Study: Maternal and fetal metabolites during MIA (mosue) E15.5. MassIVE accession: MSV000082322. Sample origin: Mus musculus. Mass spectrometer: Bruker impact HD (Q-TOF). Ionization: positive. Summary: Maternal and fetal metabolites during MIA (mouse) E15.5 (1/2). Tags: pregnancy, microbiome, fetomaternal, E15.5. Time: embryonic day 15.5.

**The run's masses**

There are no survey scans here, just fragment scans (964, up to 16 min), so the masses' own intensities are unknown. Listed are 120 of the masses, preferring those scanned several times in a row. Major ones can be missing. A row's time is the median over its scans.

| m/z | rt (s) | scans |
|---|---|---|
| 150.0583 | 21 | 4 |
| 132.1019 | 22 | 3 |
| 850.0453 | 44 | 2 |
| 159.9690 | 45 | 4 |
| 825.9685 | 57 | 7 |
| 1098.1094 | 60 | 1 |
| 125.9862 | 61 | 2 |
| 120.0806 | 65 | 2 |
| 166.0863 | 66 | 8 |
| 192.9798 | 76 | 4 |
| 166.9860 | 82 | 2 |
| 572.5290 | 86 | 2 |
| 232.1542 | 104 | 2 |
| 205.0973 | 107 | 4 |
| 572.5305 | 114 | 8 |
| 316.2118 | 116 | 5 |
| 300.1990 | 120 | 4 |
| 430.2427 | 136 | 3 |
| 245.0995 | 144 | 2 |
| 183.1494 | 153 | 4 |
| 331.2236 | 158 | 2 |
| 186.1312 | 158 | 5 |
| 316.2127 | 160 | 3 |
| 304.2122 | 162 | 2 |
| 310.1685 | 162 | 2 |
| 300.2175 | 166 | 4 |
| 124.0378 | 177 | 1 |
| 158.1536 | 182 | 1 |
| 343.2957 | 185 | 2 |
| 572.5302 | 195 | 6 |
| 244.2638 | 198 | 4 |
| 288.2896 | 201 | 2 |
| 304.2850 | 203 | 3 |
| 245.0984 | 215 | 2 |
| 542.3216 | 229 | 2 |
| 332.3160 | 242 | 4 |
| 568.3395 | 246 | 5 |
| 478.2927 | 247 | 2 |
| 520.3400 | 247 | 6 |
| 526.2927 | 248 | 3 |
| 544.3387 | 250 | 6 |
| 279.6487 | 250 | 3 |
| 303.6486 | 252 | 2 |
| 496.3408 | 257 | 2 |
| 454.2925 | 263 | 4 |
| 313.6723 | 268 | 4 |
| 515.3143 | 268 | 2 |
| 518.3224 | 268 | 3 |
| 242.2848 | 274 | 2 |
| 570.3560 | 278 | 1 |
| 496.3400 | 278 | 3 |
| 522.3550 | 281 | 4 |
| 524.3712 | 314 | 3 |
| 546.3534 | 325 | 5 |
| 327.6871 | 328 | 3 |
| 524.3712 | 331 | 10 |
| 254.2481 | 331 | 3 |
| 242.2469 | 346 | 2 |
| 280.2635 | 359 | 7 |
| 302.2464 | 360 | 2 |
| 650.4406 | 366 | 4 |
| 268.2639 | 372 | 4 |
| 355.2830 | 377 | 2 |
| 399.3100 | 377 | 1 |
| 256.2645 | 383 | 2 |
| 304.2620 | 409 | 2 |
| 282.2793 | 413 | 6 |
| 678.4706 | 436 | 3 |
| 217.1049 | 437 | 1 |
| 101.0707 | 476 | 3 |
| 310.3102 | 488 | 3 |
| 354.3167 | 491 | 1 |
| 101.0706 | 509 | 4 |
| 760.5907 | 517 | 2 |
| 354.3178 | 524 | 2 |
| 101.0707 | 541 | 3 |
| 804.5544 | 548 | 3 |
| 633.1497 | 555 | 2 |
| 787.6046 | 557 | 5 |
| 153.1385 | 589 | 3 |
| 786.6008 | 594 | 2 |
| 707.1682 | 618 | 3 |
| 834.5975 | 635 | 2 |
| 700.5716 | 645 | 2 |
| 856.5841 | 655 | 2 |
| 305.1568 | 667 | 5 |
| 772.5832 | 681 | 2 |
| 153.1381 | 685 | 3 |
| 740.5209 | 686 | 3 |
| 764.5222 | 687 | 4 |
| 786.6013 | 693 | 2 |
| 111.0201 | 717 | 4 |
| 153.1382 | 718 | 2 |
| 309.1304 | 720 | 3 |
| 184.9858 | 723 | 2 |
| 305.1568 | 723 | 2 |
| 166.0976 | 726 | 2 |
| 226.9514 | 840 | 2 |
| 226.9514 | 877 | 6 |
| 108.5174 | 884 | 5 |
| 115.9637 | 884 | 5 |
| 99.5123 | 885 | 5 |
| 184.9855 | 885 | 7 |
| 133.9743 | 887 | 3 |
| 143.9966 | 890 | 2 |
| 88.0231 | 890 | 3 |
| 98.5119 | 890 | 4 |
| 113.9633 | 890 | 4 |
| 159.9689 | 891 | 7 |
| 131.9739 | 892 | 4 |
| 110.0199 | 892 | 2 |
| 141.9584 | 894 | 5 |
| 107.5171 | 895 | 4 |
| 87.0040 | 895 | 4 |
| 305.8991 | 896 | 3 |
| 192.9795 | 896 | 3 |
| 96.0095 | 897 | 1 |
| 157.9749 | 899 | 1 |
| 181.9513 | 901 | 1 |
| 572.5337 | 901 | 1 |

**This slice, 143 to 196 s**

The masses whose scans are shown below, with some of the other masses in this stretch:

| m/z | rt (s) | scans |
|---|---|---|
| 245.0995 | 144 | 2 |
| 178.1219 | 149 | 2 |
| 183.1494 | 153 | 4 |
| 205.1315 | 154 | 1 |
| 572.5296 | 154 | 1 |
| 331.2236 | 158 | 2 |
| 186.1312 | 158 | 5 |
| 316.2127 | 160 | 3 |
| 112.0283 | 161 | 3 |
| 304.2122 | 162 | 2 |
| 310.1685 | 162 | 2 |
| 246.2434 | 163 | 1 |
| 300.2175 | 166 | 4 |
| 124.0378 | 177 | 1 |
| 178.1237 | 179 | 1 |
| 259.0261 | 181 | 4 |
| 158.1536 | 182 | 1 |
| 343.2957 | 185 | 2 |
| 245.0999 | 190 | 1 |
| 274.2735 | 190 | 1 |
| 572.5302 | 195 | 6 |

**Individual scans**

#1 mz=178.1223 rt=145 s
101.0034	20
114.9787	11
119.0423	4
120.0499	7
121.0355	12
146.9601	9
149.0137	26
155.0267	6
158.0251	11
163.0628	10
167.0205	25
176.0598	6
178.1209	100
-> Ion formula probably C11H16NO+. This scan alone may not settle the call.

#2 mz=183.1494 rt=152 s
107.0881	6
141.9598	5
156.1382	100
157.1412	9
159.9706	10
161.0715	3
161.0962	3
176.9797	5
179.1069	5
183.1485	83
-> Ion C10H19N2O+, likely [M+H]+ of C10H18N2O; structure open. This scan alone may not settle the call. (p = 0.86).
Peak assignments:
  156.1382 = C9H18NO+ (loss of HCN)
  183.1485 = C10H19N2O+ (precursor)

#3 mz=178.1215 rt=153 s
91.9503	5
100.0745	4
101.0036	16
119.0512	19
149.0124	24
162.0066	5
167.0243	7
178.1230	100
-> Ion formula probably C11H16NO+. This scan alone may not settle the call.

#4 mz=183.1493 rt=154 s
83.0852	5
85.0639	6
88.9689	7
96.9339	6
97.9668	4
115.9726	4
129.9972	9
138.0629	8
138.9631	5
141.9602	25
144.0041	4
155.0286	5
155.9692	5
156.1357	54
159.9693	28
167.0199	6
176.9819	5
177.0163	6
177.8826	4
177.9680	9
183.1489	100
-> Composition C10H19N2O+; not identified further. This scan alone may not settle the call.

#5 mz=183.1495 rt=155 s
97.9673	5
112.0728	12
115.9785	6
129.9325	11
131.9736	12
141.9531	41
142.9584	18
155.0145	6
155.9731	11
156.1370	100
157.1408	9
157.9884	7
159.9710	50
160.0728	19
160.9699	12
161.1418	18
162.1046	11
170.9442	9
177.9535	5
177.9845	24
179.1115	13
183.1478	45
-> Composition C10H19N2O+; not identified further. This scan alone may not settle the call. Some main peaks are unassigned, so the spectrum may be mixed.

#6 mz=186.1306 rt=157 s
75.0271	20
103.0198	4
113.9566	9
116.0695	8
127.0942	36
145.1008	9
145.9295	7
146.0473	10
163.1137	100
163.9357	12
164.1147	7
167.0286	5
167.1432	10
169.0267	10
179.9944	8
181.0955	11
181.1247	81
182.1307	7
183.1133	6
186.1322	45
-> No confident match or formula.

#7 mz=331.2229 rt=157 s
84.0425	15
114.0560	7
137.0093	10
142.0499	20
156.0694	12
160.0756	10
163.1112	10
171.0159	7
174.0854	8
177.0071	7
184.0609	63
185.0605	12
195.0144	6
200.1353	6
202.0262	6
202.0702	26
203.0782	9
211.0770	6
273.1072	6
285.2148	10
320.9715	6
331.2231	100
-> Composition C16H31N2O5+; not identified further. This scan alone may not settle the call.

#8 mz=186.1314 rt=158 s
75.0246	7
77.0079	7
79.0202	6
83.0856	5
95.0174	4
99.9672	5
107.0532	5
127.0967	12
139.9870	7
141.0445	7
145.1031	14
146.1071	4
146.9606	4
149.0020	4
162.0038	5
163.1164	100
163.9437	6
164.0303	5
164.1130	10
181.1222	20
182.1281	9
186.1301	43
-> Unassigned.

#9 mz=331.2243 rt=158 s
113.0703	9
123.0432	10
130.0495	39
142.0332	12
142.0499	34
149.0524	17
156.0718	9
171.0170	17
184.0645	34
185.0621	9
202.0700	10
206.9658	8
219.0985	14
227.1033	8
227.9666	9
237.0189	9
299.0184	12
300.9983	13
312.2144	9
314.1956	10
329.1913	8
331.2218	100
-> Ion formula probably C16H31N2O5+. This scan alone may not settle the call.

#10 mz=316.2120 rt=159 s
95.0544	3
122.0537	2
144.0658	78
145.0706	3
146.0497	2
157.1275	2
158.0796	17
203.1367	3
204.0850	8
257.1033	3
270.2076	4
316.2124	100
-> Composition C16H30NO5+; not identified further. This scan alone may not settle the call. (p = 0.94).
Peak assignments:
  144.0658 = C6H10NO3+
  158.0796 = C7H12NO3+
  204.0850 = C8H14NO5+
  316.2124 = C16H30NO5+ (precursor)

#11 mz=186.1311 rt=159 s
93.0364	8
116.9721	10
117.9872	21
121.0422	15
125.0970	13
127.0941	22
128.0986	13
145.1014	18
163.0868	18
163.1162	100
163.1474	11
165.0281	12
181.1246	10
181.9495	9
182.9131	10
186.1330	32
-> No confident match or formula.

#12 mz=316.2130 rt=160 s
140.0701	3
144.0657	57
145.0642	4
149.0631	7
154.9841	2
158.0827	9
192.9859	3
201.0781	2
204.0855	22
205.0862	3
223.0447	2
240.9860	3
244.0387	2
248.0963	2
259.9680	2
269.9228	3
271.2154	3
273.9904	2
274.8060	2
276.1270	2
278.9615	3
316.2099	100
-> Ion formula probably C16H30NO5+. (p = 0.53).
Peak assignments:
  140.0701 = C7H10NO2+
  144.0657 = C6H10NO3+
  145.0642 = C10H9O+
  204.0855 = C8H14NO5+
  316.2099 = C16H30NO5+ (precursor)

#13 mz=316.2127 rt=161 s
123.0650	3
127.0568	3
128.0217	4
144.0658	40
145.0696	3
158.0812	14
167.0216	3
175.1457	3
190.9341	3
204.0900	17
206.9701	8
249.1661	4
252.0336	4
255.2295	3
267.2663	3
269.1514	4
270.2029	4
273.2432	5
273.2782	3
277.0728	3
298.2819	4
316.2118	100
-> Ion formula probably C16H30NO5+. (p = 0.68).
Peak assignments:
  123.0650 = C4H11O4+
  144.0658 = C6H10NO3+
  158.0812 = C7H12NO3+
  316.2118 = C16H30NO5+ (precursor)

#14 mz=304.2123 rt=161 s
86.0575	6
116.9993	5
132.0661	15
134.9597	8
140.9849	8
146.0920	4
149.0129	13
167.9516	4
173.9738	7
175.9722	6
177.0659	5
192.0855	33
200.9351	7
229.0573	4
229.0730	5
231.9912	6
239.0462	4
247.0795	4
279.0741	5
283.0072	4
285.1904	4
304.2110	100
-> Composition C15H30NO5+; not identified further. This scan alone may not settle the call.

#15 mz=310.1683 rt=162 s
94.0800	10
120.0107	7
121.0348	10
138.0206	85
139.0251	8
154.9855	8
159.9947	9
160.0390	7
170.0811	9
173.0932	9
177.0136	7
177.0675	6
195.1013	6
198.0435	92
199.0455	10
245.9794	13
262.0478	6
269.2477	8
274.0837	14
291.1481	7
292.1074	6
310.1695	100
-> Tentative formulas, best first: C13H28NO5S+, score 0.08.

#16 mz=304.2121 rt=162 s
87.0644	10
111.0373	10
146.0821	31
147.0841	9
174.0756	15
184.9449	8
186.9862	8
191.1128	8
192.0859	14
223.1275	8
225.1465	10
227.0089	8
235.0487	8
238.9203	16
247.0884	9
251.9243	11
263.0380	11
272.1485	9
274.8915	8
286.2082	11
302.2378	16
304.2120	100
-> Composition C15H30NO5+; not identified further. This scan alone may not settle the call.

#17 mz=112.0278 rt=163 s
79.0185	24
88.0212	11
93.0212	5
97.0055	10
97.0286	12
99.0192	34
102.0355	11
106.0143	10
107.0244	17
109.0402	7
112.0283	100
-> Unknown.

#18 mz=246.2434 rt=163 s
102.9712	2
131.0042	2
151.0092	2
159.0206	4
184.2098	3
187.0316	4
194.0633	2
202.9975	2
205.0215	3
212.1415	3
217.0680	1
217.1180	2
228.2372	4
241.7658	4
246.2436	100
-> Ion formula probably C14H32NO2+. This scan alone may not settle the call.

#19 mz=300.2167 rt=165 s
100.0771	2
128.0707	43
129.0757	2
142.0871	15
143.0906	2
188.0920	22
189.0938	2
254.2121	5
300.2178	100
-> Ion C16H30NO4+, likely [M+H]+ of C16H29NO4; structure open. This scan alone may not settle the call. (p = 0.72).
Peak assignments:
  128.0707 = C6H10NO2+
  188.0920 = C8H14NO4+
  254.2121 = C15H28NO2+ (loss of CH2O2)
  300.2178 = C16H30NO4+ (precursor)

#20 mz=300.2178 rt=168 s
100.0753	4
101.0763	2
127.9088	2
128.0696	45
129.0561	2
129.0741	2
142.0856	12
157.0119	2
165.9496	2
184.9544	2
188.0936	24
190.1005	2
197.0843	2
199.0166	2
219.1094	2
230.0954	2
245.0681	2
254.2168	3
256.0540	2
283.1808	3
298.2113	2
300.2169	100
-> Ion C16H30NO4+, likely [M+H]+ of C16H29NO4; structure open. This scan alone may not settle the call. (p = 0.70).
Peak assignments:
  100.0753 = C5H10NO+
  128.0696 = C6H10NO2+
  142.0856 = C7H12NO2+
  300.2169 = C16H30NO4+ (precursor)

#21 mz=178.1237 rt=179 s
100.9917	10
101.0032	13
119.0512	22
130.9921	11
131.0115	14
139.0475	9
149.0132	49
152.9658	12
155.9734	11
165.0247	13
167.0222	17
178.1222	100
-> Composition C11H16NO+; not identified further. This scan alone may not settle the call. Some main peaks are unassigned, so the spectrum may be mixed.

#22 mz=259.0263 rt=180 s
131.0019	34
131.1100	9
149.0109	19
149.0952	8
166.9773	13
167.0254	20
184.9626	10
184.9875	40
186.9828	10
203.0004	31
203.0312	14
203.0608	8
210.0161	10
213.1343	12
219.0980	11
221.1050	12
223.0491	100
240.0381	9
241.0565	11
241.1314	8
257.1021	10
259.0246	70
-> Ion formula probably C13H8ClN2O2+.

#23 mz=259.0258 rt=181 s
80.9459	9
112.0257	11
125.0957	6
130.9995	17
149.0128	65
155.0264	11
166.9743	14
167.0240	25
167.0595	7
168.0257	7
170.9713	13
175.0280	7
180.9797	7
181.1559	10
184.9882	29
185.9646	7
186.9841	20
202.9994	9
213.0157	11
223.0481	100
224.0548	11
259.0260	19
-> Likely metal adduct ion. (p = 0.63)

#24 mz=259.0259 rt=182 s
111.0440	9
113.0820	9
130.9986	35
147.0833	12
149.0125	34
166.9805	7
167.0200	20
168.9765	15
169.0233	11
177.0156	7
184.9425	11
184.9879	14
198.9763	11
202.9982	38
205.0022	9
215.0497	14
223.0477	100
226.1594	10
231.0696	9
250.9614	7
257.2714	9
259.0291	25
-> Precursor loses HCl to 223.0477.

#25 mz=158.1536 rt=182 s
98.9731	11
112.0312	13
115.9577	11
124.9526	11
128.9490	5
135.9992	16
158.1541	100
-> Ion formula probably C9H20NO+. This scan alone may not settle the call.

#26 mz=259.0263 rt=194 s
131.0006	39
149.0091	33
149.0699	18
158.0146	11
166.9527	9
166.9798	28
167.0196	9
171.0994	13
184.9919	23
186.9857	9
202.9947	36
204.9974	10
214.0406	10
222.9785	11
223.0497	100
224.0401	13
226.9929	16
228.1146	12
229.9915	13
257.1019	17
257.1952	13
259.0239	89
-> Reads as iron adduct ion (FeC9H15O5+). This scan alone may not settle the call. (p = 0.62)

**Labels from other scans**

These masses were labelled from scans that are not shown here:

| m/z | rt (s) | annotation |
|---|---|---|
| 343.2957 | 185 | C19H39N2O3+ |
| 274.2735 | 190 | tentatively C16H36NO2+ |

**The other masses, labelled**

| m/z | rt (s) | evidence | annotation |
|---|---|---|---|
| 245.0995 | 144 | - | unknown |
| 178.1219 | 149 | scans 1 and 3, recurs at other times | tentatively C11H16NO+ (perhaps background, or a peak's tail) |
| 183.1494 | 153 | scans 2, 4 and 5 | probably C10H18N2O [M+H]+ |
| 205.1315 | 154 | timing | probably [M+Na]+ of the molecule that gives 183.1494 (C10H18N2O) |
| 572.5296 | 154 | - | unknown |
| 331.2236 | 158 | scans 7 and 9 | probably C16H31N2O5+ |
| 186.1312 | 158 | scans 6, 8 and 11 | unknown |
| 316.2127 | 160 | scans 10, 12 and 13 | probably C16H30NO5+ |
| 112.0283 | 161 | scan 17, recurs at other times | unknown (perhaps background, or a peak's tail) |
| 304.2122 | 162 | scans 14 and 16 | probably C15H30NO5+ |
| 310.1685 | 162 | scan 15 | unknown |
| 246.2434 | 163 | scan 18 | tentatively C14H32NO2+ |
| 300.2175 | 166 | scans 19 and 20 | probably C16H29NO4 [M+H]+ |
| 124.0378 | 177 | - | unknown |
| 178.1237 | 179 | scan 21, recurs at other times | probably C11H16NO+ (the spectrum may be mixed) (perhaps background, or a peak's tail) |
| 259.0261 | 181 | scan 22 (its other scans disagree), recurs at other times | tentatively C13H8ClN2O2+ (perhaps background, or a peak's tail) |
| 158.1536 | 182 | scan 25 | tentatively C9H20NO+ |
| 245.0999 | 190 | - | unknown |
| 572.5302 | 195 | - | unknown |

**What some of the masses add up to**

- At 153 s, 2 masses probably come from one molecule, C10H18N2O: 183.1494 [M+H]+ and 205.1315 [M+Na]+.